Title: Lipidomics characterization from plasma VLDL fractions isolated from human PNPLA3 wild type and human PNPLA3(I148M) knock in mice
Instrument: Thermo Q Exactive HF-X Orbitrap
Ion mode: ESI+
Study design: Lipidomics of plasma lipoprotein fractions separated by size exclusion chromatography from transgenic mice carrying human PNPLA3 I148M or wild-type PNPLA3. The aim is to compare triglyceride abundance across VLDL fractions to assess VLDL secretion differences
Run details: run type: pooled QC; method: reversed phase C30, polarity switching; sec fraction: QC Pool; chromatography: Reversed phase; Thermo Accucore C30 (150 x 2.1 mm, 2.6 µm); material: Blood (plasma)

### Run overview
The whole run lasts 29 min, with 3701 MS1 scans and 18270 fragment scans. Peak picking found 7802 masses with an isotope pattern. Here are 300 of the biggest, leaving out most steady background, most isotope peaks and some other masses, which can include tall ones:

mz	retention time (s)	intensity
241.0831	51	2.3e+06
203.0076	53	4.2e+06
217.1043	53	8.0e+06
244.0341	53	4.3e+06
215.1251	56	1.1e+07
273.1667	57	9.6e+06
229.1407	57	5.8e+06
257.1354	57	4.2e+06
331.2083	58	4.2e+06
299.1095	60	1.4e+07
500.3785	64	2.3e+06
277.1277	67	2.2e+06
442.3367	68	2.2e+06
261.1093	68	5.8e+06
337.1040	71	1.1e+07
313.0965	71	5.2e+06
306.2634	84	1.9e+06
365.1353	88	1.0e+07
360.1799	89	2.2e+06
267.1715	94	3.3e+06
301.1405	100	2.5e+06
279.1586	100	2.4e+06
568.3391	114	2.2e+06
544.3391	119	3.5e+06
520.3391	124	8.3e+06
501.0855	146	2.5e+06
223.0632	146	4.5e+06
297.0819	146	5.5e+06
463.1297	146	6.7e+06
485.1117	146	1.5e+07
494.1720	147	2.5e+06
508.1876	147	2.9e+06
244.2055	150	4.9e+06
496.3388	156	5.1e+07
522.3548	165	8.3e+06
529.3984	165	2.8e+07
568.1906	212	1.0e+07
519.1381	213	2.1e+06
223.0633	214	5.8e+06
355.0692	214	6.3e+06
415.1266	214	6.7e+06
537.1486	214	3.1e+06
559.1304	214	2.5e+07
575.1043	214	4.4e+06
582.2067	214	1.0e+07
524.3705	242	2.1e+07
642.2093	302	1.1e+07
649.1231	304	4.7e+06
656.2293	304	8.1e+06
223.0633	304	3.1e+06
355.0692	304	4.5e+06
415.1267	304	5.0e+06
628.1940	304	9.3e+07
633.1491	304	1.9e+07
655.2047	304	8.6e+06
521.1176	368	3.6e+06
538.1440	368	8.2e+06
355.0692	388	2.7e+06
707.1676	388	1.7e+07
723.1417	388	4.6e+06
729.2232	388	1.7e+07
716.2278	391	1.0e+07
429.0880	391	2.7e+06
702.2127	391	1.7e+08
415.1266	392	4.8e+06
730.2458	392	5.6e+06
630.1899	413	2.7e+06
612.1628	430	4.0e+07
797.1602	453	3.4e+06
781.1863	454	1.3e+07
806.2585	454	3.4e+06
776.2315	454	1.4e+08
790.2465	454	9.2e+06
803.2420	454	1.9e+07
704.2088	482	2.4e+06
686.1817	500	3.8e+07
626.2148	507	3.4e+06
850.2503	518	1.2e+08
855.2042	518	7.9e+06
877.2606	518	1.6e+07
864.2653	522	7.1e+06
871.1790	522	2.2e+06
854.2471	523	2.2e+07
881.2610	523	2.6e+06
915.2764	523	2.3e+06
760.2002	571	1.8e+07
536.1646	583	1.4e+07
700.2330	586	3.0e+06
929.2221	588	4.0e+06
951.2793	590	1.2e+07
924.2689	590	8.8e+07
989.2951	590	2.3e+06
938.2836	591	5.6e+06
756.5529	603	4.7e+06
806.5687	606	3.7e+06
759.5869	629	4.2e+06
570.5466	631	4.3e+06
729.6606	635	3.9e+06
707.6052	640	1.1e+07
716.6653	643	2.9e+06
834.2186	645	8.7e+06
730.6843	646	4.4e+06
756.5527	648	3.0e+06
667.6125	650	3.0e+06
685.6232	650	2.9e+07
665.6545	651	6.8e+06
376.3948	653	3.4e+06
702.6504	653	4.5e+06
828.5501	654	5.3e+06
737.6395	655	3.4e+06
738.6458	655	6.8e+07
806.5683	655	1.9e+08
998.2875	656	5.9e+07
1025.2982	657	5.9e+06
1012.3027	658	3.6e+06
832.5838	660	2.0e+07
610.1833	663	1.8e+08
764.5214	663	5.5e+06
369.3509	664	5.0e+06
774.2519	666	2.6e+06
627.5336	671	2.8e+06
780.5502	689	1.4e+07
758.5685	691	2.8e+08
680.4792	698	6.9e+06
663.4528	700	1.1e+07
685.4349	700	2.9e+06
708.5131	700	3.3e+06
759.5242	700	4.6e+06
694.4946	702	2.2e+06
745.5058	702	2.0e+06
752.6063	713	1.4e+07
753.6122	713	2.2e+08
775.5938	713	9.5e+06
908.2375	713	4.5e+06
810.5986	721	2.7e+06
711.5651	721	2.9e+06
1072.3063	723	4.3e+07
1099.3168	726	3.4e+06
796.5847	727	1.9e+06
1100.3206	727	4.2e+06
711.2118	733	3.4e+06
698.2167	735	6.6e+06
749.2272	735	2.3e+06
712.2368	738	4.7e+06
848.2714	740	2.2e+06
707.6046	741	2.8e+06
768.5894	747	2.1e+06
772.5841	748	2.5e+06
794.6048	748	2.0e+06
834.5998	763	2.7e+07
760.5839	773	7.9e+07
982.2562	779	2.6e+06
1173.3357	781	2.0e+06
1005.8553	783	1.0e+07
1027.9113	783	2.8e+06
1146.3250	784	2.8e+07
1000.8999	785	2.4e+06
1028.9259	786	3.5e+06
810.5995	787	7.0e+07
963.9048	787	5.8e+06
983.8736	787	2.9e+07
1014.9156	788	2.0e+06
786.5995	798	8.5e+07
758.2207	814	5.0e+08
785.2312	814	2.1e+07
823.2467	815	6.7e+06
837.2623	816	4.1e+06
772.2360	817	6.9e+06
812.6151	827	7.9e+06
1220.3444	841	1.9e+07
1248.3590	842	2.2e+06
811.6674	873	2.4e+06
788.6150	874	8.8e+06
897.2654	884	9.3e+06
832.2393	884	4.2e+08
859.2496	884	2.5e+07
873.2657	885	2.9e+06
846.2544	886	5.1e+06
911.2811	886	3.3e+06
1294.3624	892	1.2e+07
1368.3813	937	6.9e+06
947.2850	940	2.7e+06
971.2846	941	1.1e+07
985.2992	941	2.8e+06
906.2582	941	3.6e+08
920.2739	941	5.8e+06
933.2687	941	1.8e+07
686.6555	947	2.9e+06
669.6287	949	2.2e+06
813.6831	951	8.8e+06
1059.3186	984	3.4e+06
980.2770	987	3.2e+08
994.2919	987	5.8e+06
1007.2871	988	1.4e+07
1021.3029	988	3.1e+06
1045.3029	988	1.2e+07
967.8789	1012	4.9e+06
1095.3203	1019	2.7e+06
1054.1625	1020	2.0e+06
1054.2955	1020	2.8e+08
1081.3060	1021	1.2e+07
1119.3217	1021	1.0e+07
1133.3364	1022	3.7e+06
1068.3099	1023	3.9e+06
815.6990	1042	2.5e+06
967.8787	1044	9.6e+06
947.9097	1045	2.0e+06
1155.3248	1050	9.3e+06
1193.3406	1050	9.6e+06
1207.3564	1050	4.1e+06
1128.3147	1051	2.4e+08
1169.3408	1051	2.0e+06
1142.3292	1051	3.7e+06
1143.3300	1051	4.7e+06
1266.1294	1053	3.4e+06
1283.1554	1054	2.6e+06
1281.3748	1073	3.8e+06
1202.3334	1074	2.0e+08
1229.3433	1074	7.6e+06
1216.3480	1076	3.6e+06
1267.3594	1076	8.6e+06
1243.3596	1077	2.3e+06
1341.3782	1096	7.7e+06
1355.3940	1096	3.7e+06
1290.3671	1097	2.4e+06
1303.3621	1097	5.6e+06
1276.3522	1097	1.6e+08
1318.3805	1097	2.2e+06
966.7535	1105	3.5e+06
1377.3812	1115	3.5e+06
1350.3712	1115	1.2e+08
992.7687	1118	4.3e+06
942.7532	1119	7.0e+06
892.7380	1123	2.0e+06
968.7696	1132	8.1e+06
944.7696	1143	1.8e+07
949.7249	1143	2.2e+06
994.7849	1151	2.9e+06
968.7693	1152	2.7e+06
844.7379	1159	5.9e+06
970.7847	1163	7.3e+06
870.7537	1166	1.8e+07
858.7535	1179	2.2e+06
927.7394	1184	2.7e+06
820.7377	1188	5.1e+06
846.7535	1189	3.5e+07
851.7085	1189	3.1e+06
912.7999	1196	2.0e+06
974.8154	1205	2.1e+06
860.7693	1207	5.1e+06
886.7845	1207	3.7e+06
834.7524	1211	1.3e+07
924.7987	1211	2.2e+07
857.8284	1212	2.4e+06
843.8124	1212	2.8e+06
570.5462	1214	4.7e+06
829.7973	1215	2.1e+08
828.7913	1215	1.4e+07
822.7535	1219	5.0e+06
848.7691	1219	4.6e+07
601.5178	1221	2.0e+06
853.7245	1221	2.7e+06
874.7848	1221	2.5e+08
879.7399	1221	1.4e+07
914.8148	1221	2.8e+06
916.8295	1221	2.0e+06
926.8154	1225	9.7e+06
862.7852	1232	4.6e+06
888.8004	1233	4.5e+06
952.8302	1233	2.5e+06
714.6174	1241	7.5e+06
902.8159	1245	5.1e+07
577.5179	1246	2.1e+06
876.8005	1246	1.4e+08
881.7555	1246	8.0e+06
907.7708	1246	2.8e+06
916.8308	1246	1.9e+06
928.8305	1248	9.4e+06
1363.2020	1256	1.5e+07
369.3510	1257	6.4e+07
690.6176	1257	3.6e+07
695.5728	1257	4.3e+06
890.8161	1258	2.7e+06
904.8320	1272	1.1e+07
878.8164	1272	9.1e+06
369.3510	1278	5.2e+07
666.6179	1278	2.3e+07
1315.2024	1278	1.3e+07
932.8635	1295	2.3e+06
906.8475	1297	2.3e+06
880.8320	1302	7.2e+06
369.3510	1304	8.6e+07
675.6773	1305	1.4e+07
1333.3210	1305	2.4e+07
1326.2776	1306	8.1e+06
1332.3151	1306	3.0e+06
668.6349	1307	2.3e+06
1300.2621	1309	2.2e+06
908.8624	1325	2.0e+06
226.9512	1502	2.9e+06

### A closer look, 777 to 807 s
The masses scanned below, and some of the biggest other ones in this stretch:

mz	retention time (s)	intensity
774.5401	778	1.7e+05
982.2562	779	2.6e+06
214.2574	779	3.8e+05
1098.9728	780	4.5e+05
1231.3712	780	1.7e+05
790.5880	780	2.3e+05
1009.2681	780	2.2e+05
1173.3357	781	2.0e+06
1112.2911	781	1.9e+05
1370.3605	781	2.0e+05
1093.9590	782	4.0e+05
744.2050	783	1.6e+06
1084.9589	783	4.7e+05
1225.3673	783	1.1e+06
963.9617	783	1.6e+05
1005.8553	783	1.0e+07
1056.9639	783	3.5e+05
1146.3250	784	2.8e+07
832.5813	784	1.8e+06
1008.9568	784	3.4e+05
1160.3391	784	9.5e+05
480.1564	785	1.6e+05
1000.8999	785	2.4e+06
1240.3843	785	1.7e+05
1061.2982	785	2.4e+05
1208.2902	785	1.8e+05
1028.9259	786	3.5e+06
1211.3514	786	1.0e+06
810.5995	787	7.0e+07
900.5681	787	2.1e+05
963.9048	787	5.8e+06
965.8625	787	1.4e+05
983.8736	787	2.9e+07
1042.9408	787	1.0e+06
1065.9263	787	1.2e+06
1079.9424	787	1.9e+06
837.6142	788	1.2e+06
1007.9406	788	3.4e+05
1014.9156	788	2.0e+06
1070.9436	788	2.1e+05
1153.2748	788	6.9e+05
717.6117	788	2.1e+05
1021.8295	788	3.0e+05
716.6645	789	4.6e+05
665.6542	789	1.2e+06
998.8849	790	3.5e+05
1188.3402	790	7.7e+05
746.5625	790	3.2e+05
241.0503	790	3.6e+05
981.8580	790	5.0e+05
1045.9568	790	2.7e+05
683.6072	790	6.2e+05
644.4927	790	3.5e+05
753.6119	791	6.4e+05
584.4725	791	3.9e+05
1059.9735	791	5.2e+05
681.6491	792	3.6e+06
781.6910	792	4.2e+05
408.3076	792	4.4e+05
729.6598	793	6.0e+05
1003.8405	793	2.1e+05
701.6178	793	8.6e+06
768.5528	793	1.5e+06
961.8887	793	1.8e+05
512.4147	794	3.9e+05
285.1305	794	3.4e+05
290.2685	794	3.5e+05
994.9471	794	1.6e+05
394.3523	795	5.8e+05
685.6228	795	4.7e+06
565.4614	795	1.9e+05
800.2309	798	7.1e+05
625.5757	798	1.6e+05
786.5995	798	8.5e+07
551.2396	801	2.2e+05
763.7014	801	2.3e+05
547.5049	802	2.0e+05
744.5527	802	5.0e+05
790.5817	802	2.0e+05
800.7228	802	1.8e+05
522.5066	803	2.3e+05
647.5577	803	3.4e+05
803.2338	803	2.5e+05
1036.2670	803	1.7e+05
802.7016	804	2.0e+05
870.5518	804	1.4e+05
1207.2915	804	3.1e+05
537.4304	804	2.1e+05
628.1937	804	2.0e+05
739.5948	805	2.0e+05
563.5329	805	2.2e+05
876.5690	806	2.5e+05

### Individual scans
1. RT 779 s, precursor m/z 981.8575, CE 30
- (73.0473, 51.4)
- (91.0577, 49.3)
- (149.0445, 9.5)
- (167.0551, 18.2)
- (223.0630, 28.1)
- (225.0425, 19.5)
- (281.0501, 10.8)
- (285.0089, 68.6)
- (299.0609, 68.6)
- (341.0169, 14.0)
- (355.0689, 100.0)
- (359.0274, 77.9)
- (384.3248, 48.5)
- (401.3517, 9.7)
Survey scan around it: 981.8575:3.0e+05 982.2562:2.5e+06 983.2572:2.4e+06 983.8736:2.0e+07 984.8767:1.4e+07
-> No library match. Formula: undetermined. Fragments with one fitting formula: 149.0445 C5H9O5+. The spectrum may be mixed.

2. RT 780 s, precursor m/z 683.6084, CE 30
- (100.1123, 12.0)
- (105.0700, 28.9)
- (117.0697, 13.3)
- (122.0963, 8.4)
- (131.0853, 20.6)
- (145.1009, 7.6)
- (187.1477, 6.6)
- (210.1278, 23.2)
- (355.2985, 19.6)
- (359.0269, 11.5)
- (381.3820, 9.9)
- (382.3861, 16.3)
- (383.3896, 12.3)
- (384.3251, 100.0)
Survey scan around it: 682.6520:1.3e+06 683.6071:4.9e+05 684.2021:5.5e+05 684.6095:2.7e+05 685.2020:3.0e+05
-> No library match. Formula: undetermined. Fragments with one fitting formula: 145.1009 C11H13+, 131.0853 C10H11+, 122.0963 C8H12N+, 117.0697 C9H9+, 105.0700 C8H9+, 100.1123 C6H14N+.

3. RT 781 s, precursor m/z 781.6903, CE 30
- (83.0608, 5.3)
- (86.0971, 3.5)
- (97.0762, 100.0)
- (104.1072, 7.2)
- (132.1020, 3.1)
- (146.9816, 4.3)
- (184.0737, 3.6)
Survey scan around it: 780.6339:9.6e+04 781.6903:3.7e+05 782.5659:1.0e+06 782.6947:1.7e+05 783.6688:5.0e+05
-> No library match. Formula: undetermined. Fragments with one fitting formula: 104.1072 C5H14NO+, 97.0762 C5H9N2+, 83.0608 C4H7N2+.

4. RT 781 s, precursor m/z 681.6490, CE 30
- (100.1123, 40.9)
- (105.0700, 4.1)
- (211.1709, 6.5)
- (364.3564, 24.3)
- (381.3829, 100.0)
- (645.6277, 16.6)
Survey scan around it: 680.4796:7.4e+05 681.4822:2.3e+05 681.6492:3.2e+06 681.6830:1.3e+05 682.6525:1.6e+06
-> Ion formula C42H85N2O4+; adduct and structure open.

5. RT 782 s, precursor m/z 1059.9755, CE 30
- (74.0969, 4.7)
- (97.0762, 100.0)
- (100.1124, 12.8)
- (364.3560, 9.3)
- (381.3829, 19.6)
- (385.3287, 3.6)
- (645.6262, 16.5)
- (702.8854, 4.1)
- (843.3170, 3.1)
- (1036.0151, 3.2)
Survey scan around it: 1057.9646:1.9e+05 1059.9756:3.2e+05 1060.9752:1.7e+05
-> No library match. Formula: undetermined. Fragments with one fitting formula: 100.1124 C6H14N+, 97.0762 C5H9N2+.

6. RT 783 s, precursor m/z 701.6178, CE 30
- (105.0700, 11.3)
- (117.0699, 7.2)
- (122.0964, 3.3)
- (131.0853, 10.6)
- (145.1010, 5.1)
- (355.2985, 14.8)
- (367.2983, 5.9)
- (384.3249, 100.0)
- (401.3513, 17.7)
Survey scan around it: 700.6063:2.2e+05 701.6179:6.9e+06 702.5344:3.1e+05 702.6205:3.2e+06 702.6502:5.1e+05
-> Best ion formula, uncertain: C44H81N2O4+. Class: Fatty Acyls.
Fragment ions:
105.0700 = C8H9+
117.0699 = C9H9+
131.0853 = C10H11+
145.1010 = C11H13+
Chance of each structure for C44H80N2O4 [M+H]+:
CCCCCCC(O)CCCCCCCCCCC(=O)NCc1cccc(CNC(=O)CCCCCCCCCCC(O)CCCCCC)c1, p=0.51
not listed, p=0.49

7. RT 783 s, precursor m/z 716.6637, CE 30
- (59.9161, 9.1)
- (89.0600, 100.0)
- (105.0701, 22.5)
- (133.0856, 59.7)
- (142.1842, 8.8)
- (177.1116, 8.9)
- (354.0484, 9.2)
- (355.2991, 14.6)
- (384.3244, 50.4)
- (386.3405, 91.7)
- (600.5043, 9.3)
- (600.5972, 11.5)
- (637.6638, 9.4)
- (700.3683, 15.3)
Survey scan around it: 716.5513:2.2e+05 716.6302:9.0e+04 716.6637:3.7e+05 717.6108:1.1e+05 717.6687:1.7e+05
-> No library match. Formula: undetermined. Fragments with one fitting formula: 133.0856 C6H13O3+, 105.0701 C8H9+, 89.0600 C4H9O2+.

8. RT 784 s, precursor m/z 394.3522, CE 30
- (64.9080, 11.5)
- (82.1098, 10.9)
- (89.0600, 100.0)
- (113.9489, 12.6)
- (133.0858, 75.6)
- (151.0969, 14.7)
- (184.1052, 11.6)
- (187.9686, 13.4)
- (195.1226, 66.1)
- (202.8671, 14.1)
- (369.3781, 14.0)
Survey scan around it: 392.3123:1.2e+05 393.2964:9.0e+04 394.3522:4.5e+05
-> C21H48NO5+; most likely C21H44O5 as [M+NH4]+. No structure assigned. Class: Organooxygen compounds.
Fragment ions:
151.0969 = C6H15O4+
195.1226 = C8H19O5+
Chance of each structure for C21H44O5 [M+NH4]+:
2-[2-[2-(2-tridecoxyethoxy)ethoxy]ethoxy]ethanol, CCCCCCCCCCCCCOCCOCCOCCOCCO, p=0.09
2-[2-[2-(2-tridecan-7-yloxyethoxy)ethoxy]ethoxy]ethanol, CCCCCCC(CCCCCC)OCCOCCOCCOCCO, p=0.06
CCCCCCCCCCCC(C)OCCOCCOCCOCCO (in silico), p=0.04
not listed, p=0.81

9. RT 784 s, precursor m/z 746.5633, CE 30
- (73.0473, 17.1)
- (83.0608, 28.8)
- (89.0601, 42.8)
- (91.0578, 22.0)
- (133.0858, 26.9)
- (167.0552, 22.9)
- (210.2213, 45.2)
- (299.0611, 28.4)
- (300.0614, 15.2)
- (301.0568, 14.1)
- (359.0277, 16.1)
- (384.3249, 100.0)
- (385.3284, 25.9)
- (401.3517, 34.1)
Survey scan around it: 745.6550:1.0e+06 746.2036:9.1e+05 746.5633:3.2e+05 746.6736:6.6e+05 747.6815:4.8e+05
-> Best ion formula, uncertain: C37H80NO13+. This spectrum alone may not be enough to confirm it. The spectrum may be mixed.
Fragment ions:
89.0601 = C4H9O2+
133.0858 = C6H13O3+
167.0552 = C5H11O6+
210.2213 = C14H28N+
299.0611 = C9H15O11+

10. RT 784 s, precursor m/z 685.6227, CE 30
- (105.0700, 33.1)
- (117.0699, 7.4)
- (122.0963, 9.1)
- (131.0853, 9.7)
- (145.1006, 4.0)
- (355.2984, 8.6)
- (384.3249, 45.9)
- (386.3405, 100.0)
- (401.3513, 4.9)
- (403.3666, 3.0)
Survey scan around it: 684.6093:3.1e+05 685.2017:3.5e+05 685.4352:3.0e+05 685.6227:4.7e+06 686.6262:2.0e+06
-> Best ion formula, uncertain: C44H81N2O3+.

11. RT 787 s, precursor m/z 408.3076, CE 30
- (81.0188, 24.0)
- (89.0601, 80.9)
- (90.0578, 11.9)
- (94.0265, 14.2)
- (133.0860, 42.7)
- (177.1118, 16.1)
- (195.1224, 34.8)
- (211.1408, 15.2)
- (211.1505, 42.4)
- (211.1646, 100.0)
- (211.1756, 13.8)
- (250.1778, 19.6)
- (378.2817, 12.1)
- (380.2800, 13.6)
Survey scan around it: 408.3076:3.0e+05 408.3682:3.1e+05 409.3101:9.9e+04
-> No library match. Formula: undetermined. Fragments with one fitting formula: 133.0860 C6H13O3+, 89.0601 C4H9O2+. The spectrum may be mixed.

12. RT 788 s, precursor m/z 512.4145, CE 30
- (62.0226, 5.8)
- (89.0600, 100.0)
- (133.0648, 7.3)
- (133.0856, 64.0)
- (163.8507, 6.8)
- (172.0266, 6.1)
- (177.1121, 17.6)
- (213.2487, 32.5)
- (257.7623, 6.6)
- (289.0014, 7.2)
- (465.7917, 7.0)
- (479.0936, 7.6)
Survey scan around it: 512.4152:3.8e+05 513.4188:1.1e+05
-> [M+NH4]+ of C26H54O8; a weak lead is Dodecylheptaglycol, CCCCCCCCCCCCOCCOCCOCCOCCOCCOCCOCCO or something close to it. Class: Organooxygen compounds.
Fragment ions:
89.0600 = C4H9O2+
133.0648 = C9H9O+
133.0856 = C6H13O3+
177.1121 = C8H17O4+
Chance of each structure for C26H54O8 [M+NH4]+:
Dodecylheptaglycol, CCCCCCCCCCCCOCCOCCOCCOCCOCCOCCOCCO, p=0.33
not listed, p=0.67

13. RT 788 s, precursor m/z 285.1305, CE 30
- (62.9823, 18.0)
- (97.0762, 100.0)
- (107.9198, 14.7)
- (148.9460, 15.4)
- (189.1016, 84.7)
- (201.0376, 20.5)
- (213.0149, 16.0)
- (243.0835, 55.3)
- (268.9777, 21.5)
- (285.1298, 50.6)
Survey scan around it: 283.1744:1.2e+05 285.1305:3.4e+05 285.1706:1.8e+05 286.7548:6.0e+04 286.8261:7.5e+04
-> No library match. Formula: undetermined. Precursor loses C3H6 to 243.0835. Fragments with one fitting formula: 97.0762 C5H9N2+.

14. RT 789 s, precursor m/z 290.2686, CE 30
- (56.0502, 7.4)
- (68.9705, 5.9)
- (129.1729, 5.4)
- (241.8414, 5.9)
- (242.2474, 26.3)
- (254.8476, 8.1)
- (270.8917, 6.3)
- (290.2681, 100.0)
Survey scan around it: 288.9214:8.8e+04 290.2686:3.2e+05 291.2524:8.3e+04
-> Best ion formula, uncertain: C16H36NO3+.
Fragment ions:
56.0502 = C3H6N+
242.2474 = C15H32NO+ (loss of CH4O2)
290.2681 = precursor
Chance of each structure for C16H32O3 [M+NH4]+:
16-hydroxypalmitic acid, O=C(O)CCCCCCCCCCCCCCCO, p=0.14
not listed, p=0.86

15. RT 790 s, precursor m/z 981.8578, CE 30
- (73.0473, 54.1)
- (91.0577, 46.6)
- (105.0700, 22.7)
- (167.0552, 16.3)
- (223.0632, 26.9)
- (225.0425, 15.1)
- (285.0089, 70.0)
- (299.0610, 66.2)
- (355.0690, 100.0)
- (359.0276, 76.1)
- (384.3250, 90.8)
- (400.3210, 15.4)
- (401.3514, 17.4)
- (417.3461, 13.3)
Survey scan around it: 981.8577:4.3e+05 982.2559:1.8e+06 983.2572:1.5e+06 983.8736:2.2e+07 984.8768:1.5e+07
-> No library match. Formula: undetermined. Fragments with one fitting formula: 105.0700 C8H9+. The spectrum may be mixed.

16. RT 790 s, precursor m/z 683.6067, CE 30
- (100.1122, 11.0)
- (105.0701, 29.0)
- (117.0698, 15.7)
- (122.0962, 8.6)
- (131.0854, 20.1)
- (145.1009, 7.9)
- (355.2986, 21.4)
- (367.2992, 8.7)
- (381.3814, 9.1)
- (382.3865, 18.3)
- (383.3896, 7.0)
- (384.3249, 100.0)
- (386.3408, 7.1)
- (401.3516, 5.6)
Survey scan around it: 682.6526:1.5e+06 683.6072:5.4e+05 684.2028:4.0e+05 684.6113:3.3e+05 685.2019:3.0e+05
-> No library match. Formula: undetermined. Fragments with one fitting formula: 145.1009 C11H13+, 131.0854 C10H11+, 122.0962 C8H12N+, 117.0698 C9H9+, 105.0701 C8H9+, 100.1122 C6H14N+.

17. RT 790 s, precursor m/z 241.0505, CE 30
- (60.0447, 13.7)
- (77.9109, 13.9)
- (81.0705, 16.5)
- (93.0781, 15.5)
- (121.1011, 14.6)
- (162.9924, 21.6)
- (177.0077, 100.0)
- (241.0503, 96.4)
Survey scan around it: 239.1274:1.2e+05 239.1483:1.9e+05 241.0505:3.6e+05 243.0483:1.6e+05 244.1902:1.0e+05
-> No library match. Formula: undetermined. Fragments with one fitting formula: 60.0447 C2H6NO+.

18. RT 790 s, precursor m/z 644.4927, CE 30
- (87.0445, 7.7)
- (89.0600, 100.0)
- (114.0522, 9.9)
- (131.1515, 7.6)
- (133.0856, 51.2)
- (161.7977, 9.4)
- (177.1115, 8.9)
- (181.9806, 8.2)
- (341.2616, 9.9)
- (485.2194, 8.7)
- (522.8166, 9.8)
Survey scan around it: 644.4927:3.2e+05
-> C32H70NO11+; most likely C32H66O11 as [M+NH4]+. No structure assigned. Class: Organooxygen compounds.
Fragment ions:
87.0445 = C4H7O2+
89.0600 = C4H9O2+
133.0856 = C6H13O3+
177.1115 = C8H17O4+
Chance of each structure for C32H66O11 [M+NH4]+:
CCCCCCCCCCCCOCCOCCOCCOCCOCCOCCOCCOCCOCCOCCO, p=0.20
CC(C)CC(C)CC(CC(C)C)OCCOCCOCCOCCOCCOCCOCCOCCOCCOCCO, p=0.06
CCCCCCCCCCC(C)OCCOCCOCCOCCOCCOCCOCCOCCOCCOCCO (in silico), p=0.04
not listed, p=0.70

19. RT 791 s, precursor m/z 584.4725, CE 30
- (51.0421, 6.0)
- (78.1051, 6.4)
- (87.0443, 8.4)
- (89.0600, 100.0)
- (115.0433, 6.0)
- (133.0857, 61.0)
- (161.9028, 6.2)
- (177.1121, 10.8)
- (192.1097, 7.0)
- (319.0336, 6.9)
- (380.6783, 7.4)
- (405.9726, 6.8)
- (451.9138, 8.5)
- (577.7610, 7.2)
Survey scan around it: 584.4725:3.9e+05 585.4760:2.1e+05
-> [M+NH4]+ of C30H62O9; a weak lead is CCCCCCCCCCCCCCOCCOCCOCCOCCOCCOCCOCCOCCO or something close to it. Class: Organooxygen compounds.
Fragment ions:
87.0443 = C4H7O2+
89.0600 = C4H9O2+
133.0857 = C6H13O3+
177.1121 = C8H17O4+
Chance of each structure for C30H62O9 [M+NH4]+:
CCCCCCCCCCCCCCOCCOCCOCCOCCOCCOCCOCCOCCO, p=0.44
not listed, p=0.56

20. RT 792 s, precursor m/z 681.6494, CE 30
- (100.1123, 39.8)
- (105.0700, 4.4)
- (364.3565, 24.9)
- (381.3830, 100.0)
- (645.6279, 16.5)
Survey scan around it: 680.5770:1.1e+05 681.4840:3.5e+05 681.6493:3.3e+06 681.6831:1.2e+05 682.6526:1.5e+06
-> Ion formula C42H85N2O4+; adduct and structure open.

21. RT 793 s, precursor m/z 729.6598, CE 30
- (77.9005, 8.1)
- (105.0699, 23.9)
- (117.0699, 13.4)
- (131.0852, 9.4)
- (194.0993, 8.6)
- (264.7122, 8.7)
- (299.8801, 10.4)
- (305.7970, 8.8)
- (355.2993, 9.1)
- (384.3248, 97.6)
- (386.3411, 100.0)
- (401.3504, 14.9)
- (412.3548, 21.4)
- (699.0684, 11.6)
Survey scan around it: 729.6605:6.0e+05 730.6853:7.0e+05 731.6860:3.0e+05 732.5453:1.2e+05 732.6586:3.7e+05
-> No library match. Formula: undetermined. Fragments with one fitting formula: 131.0852 C10H11+, 117.0699 C9H9+, 105.0699 C8H9+.

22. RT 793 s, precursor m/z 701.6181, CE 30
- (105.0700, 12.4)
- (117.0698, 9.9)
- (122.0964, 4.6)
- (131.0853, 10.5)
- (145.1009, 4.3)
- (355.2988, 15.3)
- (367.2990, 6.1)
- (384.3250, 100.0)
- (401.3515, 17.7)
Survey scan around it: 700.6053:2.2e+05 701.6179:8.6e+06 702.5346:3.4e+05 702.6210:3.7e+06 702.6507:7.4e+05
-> Best ion formula, uncertain: C44H81N2O4+. Class: Fatty Acyls.
Fragment ions:
105.0700 = C8H9+
117.0698 = C9H9+
122.0964 = C8H12N+
131.0853 = C10H11+
145.1009 = C11H13+
355.2988 = C25H39O+
367.2990 = C26H39O+
Chance of each structure for C44H80N2O4 [M+H]+:
CCCCCCC(O)CCCCCCCCCCC(=O)NCc1cccc(CNC(=O)CCCCCCCCCCC(O)CCCCCC)c1, p=0.51
not listed, p=0.49

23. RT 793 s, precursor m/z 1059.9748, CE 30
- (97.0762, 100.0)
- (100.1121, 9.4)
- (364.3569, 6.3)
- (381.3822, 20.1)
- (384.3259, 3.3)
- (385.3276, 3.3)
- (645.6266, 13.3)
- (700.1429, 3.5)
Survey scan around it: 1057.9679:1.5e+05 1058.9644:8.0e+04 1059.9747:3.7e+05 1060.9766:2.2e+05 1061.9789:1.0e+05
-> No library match. Formula: undetermined. Fragments with one fitting formula: 100.1121 C6H14N+, 97.0762 C5H9N2+.

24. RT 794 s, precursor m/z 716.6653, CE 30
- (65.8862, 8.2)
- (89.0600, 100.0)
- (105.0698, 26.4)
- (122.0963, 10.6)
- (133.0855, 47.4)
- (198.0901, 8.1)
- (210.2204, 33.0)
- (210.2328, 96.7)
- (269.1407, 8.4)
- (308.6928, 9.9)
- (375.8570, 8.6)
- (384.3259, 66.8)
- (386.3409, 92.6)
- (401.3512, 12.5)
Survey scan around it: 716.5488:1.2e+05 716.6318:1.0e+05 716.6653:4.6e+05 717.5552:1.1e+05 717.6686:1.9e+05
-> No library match. Formula: undetermined. Fragments with one fitting formula: 122.0963 C8H12N+, 105.0698 C8H9+, 89.0600 C4H9O2+.

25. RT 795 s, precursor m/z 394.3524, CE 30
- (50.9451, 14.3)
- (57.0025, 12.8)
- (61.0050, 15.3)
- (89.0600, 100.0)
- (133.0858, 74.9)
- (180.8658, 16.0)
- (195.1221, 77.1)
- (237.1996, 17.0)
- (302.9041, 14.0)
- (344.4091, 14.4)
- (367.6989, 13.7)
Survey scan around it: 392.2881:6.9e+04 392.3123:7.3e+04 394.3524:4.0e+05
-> Best ion formula, uncertain: C21H48NO5+. This spectrum alone may not be enough to confirm it.
Fragment ions:
195.1221 = C8H19O5+
Chance of each structure for C21H44O5 [M+NH4]+:
2-[2-[2-(2-tridecoxyethoxy)ethoxy]ethoxy]ethanol, CCCCCCCCCCCCCOCCOCCOCCOCCO, p=0.11
not listed, p=0.89

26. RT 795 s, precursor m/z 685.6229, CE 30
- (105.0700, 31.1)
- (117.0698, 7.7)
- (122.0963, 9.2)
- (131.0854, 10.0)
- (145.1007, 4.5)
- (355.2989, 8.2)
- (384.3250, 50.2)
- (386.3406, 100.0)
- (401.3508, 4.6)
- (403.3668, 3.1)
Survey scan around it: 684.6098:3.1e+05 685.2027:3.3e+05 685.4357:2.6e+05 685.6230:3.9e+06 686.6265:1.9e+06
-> Best ion formula, uncertain: C44H81N2O3+.

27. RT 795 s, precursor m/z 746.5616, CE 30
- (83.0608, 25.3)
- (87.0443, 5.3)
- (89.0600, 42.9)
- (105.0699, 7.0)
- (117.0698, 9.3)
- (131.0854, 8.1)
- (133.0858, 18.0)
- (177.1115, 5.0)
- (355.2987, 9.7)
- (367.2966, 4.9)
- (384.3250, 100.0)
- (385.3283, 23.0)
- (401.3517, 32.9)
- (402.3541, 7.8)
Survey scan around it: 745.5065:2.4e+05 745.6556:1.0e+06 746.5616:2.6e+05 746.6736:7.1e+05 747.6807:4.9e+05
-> Best ion formula, uncertain: C37H80NO13+. This spectrum alone may not be enough to confirm it. The spectrum may be mixed.
Fragment ions:
87.0443 = C4H7O2+
89.0600 = C4H9O2+
105.0699 = C8H9+
117.0698 = C9H9+
131.0854 = C10H11+
133.0858 = C6H13O3+
177.1115 = C8H17O4+
Chance of each structure for C37H76O13 [M+NH4]+:
CCCCCCCCCCCCCOCCOCCOCCOCCOCCOCCOCCOCCOCCOCCOCCOCCO, p=0.20
not listed, p=0.80

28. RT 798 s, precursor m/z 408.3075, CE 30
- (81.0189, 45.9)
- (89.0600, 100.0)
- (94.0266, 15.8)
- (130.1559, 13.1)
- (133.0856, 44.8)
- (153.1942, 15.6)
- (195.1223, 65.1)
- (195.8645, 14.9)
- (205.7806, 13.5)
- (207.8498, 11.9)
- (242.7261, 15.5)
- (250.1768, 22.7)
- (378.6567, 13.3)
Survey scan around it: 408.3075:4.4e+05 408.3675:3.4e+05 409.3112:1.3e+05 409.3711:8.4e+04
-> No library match. Formula: undetermined. Fragments with one fitting formula: 133.0856 C6H13O3+, 89.0600 C4H9O2+.

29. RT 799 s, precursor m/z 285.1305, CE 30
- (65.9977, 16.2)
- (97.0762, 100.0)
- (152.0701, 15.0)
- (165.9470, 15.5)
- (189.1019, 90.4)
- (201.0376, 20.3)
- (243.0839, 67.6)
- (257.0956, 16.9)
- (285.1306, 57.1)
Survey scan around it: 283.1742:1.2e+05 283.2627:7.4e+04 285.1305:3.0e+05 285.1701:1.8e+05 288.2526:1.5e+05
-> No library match. Formula: undetermined. Precursor loses C3H6 to 243.0839. Fragments with one fitting formula: 97.0762 C5H9N2+.

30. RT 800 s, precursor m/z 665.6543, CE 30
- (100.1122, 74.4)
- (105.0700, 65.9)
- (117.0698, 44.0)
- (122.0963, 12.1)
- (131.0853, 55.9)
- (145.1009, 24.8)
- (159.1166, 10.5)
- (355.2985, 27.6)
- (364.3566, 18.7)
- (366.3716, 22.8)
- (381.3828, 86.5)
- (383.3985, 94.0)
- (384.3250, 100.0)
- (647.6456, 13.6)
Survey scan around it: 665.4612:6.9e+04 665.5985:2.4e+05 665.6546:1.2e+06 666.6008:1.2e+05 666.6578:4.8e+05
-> C42H85N2O3+; most likely C42H84N2O3 as [M+H]+. No structure assigned.

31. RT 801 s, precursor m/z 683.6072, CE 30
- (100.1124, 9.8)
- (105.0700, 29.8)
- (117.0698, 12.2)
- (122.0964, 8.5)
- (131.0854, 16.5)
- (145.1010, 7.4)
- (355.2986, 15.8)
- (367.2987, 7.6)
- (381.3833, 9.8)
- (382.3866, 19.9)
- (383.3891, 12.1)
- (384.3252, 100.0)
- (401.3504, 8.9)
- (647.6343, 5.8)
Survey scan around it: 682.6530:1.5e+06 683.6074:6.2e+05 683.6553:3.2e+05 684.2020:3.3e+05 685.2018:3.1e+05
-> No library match. Formula: undetermined. Fragments with one fitting formula: 145.1010 C11H13+, 131.0854 C10H11+, 122.0964 C8H12N+, 117.0698 C9H9+, 105.0700 C8H9+, 100.1124 C6H14N+.

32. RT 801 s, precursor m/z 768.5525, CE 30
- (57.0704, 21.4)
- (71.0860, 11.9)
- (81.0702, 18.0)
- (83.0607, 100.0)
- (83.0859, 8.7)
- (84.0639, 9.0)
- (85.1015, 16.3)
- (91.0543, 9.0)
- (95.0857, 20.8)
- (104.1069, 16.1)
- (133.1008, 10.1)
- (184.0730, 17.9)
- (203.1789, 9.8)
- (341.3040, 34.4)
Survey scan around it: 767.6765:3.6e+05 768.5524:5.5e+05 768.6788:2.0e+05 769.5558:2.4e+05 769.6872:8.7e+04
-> Best ion formula, uncertain: C43H79NO8P+.

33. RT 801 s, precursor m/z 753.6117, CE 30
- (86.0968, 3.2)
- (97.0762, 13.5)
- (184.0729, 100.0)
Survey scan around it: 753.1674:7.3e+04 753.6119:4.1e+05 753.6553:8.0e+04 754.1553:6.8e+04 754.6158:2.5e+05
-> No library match. Tentative formulas, best first: C40H86N2O8P+, score 0.08. Fragments with one fitting formula: 97.0762 C5H9N2+.

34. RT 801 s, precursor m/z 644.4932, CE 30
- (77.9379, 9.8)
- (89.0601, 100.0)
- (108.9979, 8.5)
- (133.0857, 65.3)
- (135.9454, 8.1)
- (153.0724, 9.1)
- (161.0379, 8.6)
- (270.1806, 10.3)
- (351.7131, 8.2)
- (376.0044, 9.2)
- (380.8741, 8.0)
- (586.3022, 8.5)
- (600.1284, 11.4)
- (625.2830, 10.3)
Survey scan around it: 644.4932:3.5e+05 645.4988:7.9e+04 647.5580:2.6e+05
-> [M+NH4]+ of C32H66O11; a weak lead is CCCCCCCCCCCCOCCOCCOCCOCCOCCOCCOCCOCCOCCOCCO or something close to it. Class: Organooxygen compounds.
Fragment ions:
89.0601 = C4H9O2+
133.0857 = C6H13O3+

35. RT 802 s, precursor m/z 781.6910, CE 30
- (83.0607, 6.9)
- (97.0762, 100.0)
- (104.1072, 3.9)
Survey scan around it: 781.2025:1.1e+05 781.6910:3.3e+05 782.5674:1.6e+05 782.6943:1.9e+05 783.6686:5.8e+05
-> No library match. Formula: undetermined. Fragments with one fitting formula: 97.0762 C5H9N2+, 83.0607 C4H7N2+.

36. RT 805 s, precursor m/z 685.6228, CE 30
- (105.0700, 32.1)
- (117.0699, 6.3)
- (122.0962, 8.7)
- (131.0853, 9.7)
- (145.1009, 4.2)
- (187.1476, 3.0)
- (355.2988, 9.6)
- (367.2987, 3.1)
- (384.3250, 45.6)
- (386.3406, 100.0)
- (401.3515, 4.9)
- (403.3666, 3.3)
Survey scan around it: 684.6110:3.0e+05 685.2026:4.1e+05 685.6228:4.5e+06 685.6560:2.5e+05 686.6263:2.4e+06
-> Best ion formula, uncertain: C44H81N2O3+.

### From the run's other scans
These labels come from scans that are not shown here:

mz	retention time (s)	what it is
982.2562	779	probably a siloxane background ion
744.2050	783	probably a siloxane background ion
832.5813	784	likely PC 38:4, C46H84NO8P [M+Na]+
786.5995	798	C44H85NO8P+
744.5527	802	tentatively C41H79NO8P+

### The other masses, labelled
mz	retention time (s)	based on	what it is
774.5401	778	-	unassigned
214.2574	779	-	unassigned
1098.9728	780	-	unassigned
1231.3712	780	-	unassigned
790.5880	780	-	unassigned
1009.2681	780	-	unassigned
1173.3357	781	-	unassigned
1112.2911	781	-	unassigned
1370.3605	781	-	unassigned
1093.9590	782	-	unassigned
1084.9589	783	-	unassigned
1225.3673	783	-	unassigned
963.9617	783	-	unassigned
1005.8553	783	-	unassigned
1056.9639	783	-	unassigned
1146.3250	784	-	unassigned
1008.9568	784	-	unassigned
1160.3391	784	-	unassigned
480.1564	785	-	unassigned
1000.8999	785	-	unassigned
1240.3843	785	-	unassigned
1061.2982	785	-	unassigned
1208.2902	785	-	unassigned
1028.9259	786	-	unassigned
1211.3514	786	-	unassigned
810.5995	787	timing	probably [M+H]+ of the molecule that gives 832.5813 (likely PC 38:4)
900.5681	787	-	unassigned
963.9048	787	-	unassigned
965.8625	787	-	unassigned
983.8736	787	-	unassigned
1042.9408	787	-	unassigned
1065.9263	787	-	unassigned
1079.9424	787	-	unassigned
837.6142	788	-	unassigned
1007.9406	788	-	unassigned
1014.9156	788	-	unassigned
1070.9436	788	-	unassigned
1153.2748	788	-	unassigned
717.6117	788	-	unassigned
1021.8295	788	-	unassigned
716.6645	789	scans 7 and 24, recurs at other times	unassigned (perhaps background, or a peak's tail)
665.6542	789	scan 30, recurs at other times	probably C42H84N2O3 [M+H]+ (perhaps background, or a peak's tail)
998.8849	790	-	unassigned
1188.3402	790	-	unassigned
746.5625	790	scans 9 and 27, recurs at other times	tentatively C37H80NO13+ (the spectrum may be mixed) (perhaps background, or a peak's tail)
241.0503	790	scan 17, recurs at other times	unassigned (perhaps background, or a peak's tail)
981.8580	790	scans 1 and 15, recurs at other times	unassigned (perhaps background, or a peak's tail)
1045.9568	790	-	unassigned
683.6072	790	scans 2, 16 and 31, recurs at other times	unassigned (perhaps background, or a peak's tail)
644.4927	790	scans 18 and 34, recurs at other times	tentatively CCCCCCCCCCCCOCCOCCOCCOCCOCCOCCOCCOCCOCCOCCO or an isomer, C32H66O11 [M+NH4]+, usually a lab contaminant (perhaps background, or a peak's tail)
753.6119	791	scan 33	unassigned
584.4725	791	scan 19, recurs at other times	tentatively CCCCCCCCCCCCCCOCCOCCOCCOCCOCCOCCOCCOCCO or an isomer, C30H62O9 [M+NH4]+, usually a lab contaminant (perhaps background, or a peak's tail)
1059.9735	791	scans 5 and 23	unassigned
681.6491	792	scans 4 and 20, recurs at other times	probably C42H85N2O4+ (perhaps background, or a peak's tail)
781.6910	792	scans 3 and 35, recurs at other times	unassigned (perhaps background, or a peak's tail)
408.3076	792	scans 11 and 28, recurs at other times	unassigned (perhaps background, or a peak's tail)
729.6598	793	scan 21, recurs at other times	unassigned (perhaps background, or a peak's tail)
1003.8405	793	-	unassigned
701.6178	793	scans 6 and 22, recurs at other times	tentatively C44H81N2O4+ (perhaps background, or a peak's tail)
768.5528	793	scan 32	tentatively C43H79NO8P+
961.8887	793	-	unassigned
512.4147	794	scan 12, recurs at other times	tentatively Dodecylheptaglycol or an isomer, C26H54O8 [M+NH4]+, usually a lab contaminant (perhaps background, or a peak's tail)
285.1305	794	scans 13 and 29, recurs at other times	unassigned (perhaps background, or a peak's tail)
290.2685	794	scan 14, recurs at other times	tentatively C16H36NO3+ (perhaps background, or a peak's tail)
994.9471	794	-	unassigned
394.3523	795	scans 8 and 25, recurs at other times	probably C21H44O5 [M+NH4]+ (perhaps background, or a peak's tail)
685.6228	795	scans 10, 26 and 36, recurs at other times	tentatively C44H81N2O3+ (perhaps background, or a peak's tail)
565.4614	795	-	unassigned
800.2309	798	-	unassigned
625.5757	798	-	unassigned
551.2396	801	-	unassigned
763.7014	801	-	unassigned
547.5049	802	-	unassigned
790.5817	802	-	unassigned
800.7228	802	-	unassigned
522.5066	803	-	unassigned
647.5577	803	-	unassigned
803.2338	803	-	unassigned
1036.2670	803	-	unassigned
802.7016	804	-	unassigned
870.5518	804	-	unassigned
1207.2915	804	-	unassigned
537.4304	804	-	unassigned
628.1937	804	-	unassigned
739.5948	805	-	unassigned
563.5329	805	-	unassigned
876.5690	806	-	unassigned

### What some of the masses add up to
- At 784 s, 2 masses probably come from one molecule, likely PC 38:4 (C46H84NO8P): 832.5813 [M+Na]+ and 810.5995 [M+H]+.